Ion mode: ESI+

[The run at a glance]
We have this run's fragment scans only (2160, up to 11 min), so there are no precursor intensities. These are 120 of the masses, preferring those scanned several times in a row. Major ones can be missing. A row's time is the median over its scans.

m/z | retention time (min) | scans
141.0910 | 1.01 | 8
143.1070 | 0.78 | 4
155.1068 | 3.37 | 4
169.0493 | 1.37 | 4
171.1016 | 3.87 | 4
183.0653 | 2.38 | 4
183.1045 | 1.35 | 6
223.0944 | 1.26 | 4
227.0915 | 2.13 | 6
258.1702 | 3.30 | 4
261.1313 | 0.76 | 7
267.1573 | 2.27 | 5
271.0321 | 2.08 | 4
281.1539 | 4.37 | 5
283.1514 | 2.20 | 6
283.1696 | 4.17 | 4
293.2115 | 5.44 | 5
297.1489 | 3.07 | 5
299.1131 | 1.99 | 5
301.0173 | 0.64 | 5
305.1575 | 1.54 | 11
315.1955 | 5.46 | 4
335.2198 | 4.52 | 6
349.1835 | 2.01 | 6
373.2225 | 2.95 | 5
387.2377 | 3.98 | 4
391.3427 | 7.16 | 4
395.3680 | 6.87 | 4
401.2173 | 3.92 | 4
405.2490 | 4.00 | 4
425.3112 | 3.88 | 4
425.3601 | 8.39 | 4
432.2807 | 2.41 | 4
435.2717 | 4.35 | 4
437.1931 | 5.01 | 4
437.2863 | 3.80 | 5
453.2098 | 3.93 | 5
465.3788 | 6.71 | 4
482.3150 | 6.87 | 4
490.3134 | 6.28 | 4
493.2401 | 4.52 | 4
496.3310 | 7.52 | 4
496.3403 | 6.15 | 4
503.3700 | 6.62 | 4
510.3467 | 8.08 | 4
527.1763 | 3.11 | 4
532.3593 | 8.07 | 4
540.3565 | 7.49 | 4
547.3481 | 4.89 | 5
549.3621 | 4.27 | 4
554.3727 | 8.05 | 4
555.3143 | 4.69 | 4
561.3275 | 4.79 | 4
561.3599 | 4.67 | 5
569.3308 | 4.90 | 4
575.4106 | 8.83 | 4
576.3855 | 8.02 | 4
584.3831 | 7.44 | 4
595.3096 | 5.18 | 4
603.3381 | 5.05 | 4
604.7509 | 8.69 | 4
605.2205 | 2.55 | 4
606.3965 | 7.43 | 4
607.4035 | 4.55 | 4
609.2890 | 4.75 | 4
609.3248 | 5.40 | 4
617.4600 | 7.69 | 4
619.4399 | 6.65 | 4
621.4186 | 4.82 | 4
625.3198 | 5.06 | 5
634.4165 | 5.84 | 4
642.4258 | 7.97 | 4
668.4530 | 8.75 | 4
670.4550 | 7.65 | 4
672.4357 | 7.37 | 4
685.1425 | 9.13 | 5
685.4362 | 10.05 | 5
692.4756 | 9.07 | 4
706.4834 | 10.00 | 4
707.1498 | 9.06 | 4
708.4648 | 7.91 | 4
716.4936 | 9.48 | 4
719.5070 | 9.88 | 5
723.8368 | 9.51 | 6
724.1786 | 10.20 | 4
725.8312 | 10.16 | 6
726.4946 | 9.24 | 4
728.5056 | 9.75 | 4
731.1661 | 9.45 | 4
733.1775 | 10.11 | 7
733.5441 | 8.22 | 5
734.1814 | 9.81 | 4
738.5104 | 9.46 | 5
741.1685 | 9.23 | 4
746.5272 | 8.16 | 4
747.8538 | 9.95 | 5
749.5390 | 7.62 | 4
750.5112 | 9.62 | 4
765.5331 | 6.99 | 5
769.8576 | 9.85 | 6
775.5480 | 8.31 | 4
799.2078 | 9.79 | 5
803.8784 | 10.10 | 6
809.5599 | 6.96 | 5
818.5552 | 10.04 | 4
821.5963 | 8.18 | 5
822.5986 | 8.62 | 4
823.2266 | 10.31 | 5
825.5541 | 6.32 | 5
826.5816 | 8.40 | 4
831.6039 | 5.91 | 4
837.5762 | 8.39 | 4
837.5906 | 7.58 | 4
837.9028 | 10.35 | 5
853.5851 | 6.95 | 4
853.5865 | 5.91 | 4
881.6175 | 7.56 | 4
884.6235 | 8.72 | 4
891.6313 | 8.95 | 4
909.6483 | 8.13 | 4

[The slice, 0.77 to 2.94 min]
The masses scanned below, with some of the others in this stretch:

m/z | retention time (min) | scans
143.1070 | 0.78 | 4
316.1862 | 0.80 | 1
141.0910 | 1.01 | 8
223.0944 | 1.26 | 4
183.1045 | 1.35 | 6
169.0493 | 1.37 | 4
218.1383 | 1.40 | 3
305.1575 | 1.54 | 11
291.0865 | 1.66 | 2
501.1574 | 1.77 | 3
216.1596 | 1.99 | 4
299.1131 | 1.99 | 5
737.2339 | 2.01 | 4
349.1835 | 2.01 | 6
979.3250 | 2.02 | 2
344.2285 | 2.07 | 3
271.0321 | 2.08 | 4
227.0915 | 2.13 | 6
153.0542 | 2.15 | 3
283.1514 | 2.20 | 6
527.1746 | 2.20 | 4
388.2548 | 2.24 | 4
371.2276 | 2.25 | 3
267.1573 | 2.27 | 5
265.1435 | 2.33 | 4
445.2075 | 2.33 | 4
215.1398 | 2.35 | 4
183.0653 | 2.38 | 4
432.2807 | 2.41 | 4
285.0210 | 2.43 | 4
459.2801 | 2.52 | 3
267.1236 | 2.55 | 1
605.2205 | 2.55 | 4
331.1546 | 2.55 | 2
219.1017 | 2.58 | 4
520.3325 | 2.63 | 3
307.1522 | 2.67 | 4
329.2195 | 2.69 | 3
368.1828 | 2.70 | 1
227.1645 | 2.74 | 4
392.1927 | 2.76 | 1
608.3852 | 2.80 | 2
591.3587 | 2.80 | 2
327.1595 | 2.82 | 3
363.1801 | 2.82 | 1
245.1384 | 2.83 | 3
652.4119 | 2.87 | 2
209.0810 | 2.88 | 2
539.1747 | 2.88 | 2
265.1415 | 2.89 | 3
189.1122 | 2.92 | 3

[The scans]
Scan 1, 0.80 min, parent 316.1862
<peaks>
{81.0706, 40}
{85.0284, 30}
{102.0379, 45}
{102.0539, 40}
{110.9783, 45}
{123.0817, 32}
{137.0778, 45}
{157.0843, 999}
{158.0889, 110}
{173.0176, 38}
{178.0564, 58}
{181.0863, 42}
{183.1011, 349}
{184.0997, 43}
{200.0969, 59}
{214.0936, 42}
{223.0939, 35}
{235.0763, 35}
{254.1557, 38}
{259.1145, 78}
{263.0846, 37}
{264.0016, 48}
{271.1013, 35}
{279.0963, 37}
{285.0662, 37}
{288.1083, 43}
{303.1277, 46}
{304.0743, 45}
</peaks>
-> Formula candidates: C14H26N3O5+, score 0.12. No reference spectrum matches.

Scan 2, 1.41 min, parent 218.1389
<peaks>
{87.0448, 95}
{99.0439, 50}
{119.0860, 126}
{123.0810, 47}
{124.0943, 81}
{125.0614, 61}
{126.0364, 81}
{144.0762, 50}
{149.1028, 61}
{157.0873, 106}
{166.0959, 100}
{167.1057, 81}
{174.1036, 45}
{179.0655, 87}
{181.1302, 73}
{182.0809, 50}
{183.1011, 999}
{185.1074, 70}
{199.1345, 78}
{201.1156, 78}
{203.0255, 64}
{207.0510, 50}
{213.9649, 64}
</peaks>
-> Composition C10H20NO4+; not identified further.
Assigned peaks: 87.0448 C4H7O2+; 99.0439 C5H7O2+; 119.0860 C9H11+; 123.0810 C8H11O+; 183.1011 C10H15O3+ loss of H2O + NH3

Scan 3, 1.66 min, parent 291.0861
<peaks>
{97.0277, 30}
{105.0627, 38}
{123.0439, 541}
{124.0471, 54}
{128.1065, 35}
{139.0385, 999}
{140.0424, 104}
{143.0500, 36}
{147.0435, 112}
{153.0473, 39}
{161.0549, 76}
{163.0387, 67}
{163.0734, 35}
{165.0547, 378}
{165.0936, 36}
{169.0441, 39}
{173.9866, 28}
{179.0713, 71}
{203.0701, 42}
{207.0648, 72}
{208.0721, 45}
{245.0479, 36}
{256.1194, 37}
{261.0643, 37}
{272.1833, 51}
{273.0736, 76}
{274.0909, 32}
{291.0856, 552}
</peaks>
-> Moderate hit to epicatechin, Oc1cc(O)c2c(c1)OC(c1ccc(O)c(O)c1)C(O)C2; C15H14O6 as [M+H]+. The formula is firmer than the structure. Alternative with the same formula: 3`,4,4`,5,7-Pentahydroxyflavan (Oc1cc(O)c2c(c1)OC(c1ccc(O)c(O)c1)CC2O). Belongs to Phenylpropanoids and polyketides > Flavonoids.
Assigned peaks: 123.0439 C7H7O2+; 139.0385 C7H7O3+; 147.0435 C9H7O2+; 163.0387 C9H7O3+; 165.0547 C9H9O3+; 207.0648 C11H11O4+ loss of C4H4O2; 291.0856 C15H15O6+ precursor

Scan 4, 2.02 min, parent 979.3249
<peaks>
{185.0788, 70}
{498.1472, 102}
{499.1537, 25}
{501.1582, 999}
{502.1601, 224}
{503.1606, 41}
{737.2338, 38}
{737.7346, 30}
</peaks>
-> Composition C40H60NaO26+; not identified further.
Assigned peaks: 185.0788 C7H14NaO4+

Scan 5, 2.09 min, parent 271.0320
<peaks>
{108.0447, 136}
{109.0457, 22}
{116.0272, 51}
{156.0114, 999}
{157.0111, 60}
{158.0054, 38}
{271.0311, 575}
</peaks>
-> Neutral formula C9H10N4O2S2 ([M+H]+); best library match sulfamethizole, SMILES Cc1nnc(NS(=O)(=O)c2ccc(N)cc2)s1. (Benzene and substituted derivatives).
Assigned peaks: 108.0447 C6H6NO+; 116.0272 C3H6N3S+; 156.0114 C6H6NO2S+; 271.0311 C9H11N4O2S2+ precursor

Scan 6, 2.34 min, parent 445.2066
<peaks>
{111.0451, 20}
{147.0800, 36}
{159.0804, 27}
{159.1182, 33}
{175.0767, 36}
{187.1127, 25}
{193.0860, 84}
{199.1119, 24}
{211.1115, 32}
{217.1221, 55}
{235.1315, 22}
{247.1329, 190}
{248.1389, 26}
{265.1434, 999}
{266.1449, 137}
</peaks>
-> [M+H]+ of C21H32O10; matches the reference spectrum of CC(C=CC1(O)C2(C)COC1(C)CC(OC1OC(CO)C(O)C(O)C1O)C2)=CC(=O)O. Stereochemistry is not determined. Compound class: Lipids and lipid-like molecules / Prenol lipids.
Assigned peaks: 147.0800 C10H11O+; 159.0804 C11H11O+; 193.0860 C11H13O3+; 199.1119 C14H15O+; 211.1115 C15H15O+; 217.1221 C14H17O2+; 247.1329 C15H19O3+; 265.1434 C15H21O4+

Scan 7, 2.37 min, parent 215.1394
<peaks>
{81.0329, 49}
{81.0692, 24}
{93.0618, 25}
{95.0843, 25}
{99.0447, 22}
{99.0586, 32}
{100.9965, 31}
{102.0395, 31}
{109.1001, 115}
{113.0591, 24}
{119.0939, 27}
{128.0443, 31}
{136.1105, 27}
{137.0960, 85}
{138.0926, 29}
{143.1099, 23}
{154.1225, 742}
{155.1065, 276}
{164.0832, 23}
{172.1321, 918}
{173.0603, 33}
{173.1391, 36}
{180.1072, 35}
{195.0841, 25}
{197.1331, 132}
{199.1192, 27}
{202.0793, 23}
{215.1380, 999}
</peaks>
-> Ion C10H19N2O3+, likely [M+H]+ of C10H18N2O3; structure open.
Structure candidates for C10H18N2O3 [M+H]+, most likely first: 38% Dethiobiotin, CC1NC(=O)NC1CCCCCC(=O)O; 16% 2-[1-[(carbamoylamino)methyl]cyclohexyl]acetic acid, NC(=O)NCC1(CC(=O)O)CCCCC1; 46% other
Assigned peaks: 81.0329 C5H5O+; 109.1001 C8H13+; 137.0960 C9H13O+ loss of CH6N2O2; 154.1225 C9H16NO+ loss of CH3NO2; 155.1065 C9H15O2+ loss of CH4N2O; 172.1321 C9H18NO2+ loss of HNCO; 215.1380 C10H19N2O3+ precursor

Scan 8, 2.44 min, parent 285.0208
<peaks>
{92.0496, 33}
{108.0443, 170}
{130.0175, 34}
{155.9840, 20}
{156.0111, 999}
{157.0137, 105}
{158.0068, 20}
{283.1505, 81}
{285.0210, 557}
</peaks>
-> Best structure, with high confidence: Sulfachloropyridazine, Nc1ccc(S(=O)(=O)Nc2ccc(Cl)nn2)cc1 (C10H9ClN4O2S, [M+H]+). Likely class: Benzene and substituted derivatives.
Structure candidates for C10H9ClN4O2S [M+H]+, most likely first: 90% Sulfachloropyridazine, Nc1ccc(S(=O)(=O)Nc2ccc(Cl)nn2)cc1; 4% Sulfaclozine, Nc1ccc(S(=O)(=O)Nc2cncc(Cl)n2)cc1; 6% other
Assigned peaks: 108.0443 C6H6NO+; 156.0111 C6H6NO2S+; 285.0210 C10H10ClN4O2S+ precursor

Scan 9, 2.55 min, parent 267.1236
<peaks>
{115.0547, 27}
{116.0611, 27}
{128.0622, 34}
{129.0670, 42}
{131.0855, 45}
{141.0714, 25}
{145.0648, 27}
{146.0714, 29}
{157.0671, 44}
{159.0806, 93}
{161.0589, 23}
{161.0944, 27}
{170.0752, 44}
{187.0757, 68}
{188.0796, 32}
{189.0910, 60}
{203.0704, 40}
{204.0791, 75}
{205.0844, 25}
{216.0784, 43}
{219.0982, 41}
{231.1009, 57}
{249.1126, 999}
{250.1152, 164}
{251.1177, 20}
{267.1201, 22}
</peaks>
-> Ion C14H19O5+, likely [M+H]+ of C14H18O5; structure open.
Assigned peaks: 131.0855 C10H11+; 159.0806 C11H11O+; 187.0757 C12H11O2+; 189.0910 C12H13O2+ loss of C2H6O3; 203.0704 C12H11O3+; 231.1009 C14H15O3+ loss of 2 H2O; 249.1126 C14H17O4+ loss of H2O; 267.1201 C14H19O5+ precursor

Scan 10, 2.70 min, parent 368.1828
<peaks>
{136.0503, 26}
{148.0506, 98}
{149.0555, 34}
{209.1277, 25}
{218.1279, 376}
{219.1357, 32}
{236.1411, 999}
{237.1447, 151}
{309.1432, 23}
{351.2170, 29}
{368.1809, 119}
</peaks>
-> Ion C17H26N3O6+, likely [M+H]+ of C17H25N3O6; structure open. Likely class: Pyrimidine nucleosides.
Structure candidates for C17H25N3O6 [M+H]+, most likely first: 15% CCCCCC(O)c1cnc2ccn(C3OC(CO)C(O)C3O)c(=O)n12 (in silico); 85% other
Assigned peaks: 148.0506 C7H6N3O+; 218.1279 C12H16N3O+; 236.1411 C14H20O3+•; 368.1809 C17H26N3O6+ precursor

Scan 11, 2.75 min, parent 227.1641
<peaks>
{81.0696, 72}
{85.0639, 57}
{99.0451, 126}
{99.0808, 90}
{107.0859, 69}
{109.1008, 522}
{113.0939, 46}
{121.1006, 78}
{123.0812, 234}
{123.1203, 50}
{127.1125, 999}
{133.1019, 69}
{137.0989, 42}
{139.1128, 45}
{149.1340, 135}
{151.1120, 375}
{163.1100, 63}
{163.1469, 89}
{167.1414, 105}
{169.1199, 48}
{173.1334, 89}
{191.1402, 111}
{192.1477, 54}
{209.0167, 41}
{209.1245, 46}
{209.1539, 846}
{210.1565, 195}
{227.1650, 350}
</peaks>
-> Ion C13H23O3+, likely [M+H]+ of C13H22O3; structure open.
Assigned peaks: 81.0696 C6H9+; 85.0639 C5H9O+; 99.0808 C6H11O+; 107.0859 C8H11+; 109.1008 C8H13+; 121.1006 C9H13+; 123.0812 C8H11O+; 127.1125 C8H15O+; 133.1019 C10H13+; 151.1120 C10H15O+ loss of C3H8O2; 163.1469 C12H19+ loss of CH2O2 + H2O; 209.1539 C13H21O2+ loss of H2O; 227.1650 C13H23O3+ precursor

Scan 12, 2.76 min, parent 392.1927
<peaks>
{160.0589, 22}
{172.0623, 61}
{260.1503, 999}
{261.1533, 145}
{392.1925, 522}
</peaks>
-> Ion C18H26N5O5+, likely [M+H]+ of C18H25N5O5; structure open. Likely class: Purine nucleosides.
Structure candidates for C18H25N5O5 [M+H]+, most likely first: 19% CCCCCC(O)c1cnc2c3ncn(C4OC(CO)C(O)C4O)c3ncn12 (in silico); 12% CCCCCC(O)C#Cc1nc(N)c2ncn(C3OC(CO)C(O)C3O)c2n1; 69% other
Assigned peaks: 172.0623 C8H6N5+; 260.1503 C13H18N5O+; 392.1925 C18H26N5O5+ precursor

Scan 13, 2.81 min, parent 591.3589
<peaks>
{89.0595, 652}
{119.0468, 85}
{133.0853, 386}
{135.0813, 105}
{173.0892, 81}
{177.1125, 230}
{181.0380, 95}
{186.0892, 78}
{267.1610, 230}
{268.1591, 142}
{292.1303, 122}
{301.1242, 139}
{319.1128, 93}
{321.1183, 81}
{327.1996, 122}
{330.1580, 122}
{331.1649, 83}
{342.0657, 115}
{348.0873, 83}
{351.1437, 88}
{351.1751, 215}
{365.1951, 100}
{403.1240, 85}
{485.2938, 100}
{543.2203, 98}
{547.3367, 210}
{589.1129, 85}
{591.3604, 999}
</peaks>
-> Composition C26H55O14+; not identified further. This scan alone may not settle the call.

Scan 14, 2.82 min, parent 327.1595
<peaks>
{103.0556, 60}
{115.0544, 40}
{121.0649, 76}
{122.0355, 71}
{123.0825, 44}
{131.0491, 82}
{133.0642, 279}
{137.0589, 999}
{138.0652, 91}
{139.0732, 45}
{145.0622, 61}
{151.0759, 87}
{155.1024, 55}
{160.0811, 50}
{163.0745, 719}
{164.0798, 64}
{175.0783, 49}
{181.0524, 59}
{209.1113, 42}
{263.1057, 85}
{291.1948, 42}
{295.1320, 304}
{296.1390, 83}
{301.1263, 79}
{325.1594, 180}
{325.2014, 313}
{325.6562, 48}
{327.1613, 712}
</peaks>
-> Neutral losses: CH4O to 295.1320. Fragments with one fitting formula: 121.0649 C8H9O+. Formula: undetermined. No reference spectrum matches.

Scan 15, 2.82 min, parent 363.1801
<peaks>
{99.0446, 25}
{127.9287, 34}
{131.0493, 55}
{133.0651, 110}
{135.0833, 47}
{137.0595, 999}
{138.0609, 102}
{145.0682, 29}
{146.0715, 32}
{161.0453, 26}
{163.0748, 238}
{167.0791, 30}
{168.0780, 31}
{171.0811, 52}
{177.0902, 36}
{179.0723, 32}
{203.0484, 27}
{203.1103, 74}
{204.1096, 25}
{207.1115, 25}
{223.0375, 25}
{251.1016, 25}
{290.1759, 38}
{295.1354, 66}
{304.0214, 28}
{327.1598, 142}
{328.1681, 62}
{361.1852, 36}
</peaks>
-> Tentatively Secoisolariciresinol, COc1cc(CC(CO)C(CO)Cc2ccc(O)c(OC)c2)ccc1O or a related isomer (C20H26O6, [M+H]+). This scan alone may not settle the call.
Structure candidates for C20H26O6 [M+H]+, most likely first: 32% Secoisolariciresinol, COc1cc(CC(CO)C(CO)Cc2ccc(O)c(OC)c2)ccc1O; 11% Tetrahydrodehydrodiconiferyl alcohol, COc1cc(CC(CO)c2cc(CCCO)cc(OC)c2O)ccc1O; 6% COc1cc(CC(CO)C(CO)Cc2ccc(O)c(CO)c2)ccc1O; 51% other
Assigned peaks: 131.0493 C9H7O+; 133.0651 C9H9O+; 137.0595 C8H9O2+; 163.0748 C10H11O2+; 171.0811 C12H11O+; 327.1598 C20H23O4+ loss of 2 H2O

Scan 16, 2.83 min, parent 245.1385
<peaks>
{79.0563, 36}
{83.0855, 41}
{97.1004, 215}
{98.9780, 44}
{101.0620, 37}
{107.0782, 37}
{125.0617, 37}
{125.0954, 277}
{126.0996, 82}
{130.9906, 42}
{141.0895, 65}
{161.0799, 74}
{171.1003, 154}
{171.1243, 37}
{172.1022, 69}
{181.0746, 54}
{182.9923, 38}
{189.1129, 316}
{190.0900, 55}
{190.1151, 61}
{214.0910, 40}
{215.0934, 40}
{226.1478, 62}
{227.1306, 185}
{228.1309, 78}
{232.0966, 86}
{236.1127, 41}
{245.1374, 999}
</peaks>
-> Tentative composition C12H21O5+.

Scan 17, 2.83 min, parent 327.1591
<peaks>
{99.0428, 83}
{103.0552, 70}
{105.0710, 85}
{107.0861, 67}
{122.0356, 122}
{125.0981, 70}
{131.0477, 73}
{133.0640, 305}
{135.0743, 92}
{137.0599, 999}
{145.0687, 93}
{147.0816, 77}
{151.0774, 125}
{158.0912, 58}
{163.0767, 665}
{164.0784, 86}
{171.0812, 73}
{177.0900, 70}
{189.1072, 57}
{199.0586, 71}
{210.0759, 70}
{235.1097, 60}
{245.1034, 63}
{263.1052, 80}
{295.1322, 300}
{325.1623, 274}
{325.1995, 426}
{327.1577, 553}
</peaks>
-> Appears at about the same time as scan 15, and the two masses fit one molecule, C20H26O6, as [M+H]+ there and [M+H-2H2O]+ here. The ion is then C20H23O4+.
Structure candidates for C20H26O6 [M+H-2H2O]+, most likely first: 23% Secoisolariciresinol, COc1cc(CC(CO)C(CO)Cc2ccc(O)c(OC)c2)ccc1O; 77% other
Assigned peaks: 107.0861 C8H11+; 122.0356 C7H6O2+•; 133.0640 C9H9O+; 137.0599 C8H9O2+; 177.0900 C11H13O2+; 263.1052 C18H15O2+; 295.1322 C19H19O3+ loss of CH4O; 327.1577 C20H23O4+ precursor

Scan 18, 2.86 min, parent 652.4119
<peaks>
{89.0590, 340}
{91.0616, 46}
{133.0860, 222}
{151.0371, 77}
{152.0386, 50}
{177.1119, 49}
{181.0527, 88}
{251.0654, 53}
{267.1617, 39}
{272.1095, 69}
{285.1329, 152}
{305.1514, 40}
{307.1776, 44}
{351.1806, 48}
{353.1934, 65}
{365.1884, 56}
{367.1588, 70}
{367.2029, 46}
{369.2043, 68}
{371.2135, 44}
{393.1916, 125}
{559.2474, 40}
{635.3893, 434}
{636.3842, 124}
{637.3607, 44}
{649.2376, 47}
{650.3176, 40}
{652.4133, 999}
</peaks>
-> Composition C28H62NO15+; not identified further. This scan alone may not settle the call.

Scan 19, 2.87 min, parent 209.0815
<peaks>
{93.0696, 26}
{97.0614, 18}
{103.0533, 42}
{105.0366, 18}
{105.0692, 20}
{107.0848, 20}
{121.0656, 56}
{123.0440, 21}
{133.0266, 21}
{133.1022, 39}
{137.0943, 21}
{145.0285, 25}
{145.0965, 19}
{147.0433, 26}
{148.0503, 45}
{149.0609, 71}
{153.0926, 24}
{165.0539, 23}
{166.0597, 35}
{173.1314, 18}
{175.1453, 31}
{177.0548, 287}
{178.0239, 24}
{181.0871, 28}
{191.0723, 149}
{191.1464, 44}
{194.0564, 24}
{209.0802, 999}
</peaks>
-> Composition C11H13O4+; not identified further. This scan alone may not settle the call.

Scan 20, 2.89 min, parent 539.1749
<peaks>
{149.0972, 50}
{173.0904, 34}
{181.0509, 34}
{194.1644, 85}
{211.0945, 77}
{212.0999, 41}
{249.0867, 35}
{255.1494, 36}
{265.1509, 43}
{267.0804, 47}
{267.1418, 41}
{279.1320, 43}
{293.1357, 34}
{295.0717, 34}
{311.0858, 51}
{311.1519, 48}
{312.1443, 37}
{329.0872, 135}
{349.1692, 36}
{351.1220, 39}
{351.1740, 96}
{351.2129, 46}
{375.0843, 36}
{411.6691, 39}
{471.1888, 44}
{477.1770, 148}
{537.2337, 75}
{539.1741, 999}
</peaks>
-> Tentative composition C25H31O13+. This scan alone may not settle the call.

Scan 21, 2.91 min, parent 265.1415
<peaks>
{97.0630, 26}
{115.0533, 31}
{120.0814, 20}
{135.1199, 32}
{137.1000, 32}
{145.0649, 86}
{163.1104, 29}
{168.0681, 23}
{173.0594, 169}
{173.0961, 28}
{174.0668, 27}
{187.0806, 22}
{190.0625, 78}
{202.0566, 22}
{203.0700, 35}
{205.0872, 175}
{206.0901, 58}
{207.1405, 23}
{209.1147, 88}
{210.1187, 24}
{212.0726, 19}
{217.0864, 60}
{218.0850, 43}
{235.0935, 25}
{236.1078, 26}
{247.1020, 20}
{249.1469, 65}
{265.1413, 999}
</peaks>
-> Fragments with one fitting formula: 115.0533 C9H7+. Formula: undetermined. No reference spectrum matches.

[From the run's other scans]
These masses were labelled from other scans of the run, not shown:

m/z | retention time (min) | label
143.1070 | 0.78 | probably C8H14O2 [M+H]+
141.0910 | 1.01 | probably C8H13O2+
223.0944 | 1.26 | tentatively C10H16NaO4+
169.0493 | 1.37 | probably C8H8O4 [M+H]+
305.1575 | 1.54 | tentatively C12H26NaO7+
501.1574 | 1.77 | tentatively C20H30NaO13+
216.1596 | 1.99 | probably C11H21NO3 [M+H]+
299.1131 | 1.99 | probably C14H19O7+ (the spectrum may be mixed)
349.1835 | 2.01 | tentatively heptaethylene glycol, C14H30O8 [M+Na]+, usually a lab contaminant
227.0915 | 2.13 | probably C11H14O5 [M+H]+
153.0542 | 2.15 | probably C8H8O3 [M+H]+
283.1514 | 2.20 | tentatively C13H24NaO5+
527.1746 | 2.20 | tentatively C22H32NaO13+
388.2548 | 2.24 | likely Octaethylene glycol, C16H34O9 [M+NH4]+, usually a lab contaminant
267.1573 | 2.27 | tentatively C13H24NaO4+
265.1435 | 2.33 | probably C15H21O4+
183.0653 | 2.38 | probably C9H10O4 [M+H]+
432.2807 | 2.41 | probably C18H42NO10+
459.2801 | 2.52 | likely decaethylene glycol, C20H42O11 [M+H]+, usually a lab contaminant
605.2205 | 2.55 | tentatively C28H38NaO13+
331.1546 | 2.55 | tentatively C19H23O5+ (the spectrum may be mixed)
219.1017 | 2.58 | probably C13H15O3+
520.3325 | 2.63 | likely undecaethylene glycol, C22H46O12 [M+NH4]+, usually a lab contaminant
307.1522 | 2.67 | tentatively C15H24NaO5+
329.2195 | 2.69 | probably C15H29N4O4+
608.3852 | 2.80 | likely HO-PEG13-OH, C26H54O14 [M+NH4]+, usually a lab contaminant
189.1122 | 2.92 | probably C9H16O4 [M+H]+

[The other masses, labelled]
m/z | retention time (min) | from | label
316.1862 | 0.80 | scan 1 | unknown
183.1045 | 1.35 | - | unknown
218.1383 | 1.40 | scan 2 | C10H20NO4+
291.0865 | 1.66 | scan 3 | tentatively epicatechin or an isomer, C15H14O6 [M+H]+
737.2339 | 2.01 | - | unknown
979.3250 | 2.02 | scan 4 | C40H60NaO26+
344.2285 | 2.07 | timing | probably [M+NH4]+ of the molecule that gives 349.1835 (tentatively heptaethylene glycol), usually a lab contaminant
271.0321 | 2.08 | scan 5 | putatively sulfamethizole, C9H10N4O2S2 [M+H]+, often an added standard
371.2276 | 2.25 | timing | probably [M+H]+ of the molecule that gives 388.2548 (likely Octaethylene glycol), usually a lab contaminant
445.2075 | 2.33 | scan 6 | putatively CC(C=CC1(O)C2(C)COC1(C)CC(OC1OC(CO)C(O)C(O)C1O)C2)=CC(=O)O or an isomer, C21H32O10 [M+H]+
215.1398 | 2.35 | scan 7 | probably C10H18N2O3 [M+H]+
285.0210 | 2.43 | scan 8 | Sulfachloropyridazine, C10H9ClN4O2S [M+H]+, often an added standard
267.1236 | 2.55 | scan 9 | probably C14H18O5 [M+H]+
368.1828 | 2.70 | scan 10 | probably C17H25N3O6 [M+H]+
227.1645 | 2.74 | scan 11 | probably C13H22O3 [M+H]+
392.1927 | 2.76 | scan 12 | probably C18H25N5O5 [M+H]+
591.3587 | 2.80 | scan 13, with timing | probably [M+H]+ of the molecule that gives 608.3852 (likely HO-PEG13-OH), usually a lab contaminant
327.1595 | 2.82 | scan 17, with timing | probably [M+H-2H2O]+ of the molecule that gives 363.1801 (tentatively Secoisolariciresinol or an isomer)
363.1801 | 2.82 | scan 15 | tentatively Secoisolariciresinol or an isomer, C20H26O6 [M+H]+
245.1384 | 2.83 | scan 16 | tentatively C12H21O5+
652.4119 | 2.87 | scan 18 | probably C28H62NO15+
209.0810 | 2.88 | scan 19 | probably C11H13O4+
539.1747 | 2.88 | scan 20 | tentatively C25H31O13+
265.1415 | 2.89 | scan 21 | unknown

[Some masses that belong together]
- At 2.01 min, 2 masses probably come from one molecule, tentatively heptaethylene glycol (C14H30O8), usually a lab contaminant: 349.1835 [M+Na]+ and 344.2285 [M+NH4]+.
- At 2.24 min, 2 masses probably come from one molecule, likely Octaethylene glycol (C16H34O9), usually a lab contaminant: 388.2548 [M+NH4]+ and 371.2276 [M+H]+.
- At 2.80 min, 2 masses probably come from one molecule, likely HO-PEG13-OH (C26H54O14), usually a lab contaminant: 608.3852 [M+NH4]+ and 591.3587 [M+H]+.
- At 2.82 min, 2 masses probably come from one molecule, tentatively Secoisolariciresinol or an isomer (C20H26O6): 363.1801 [M+H]+ and 327.1595 [M+H-2H2O]+.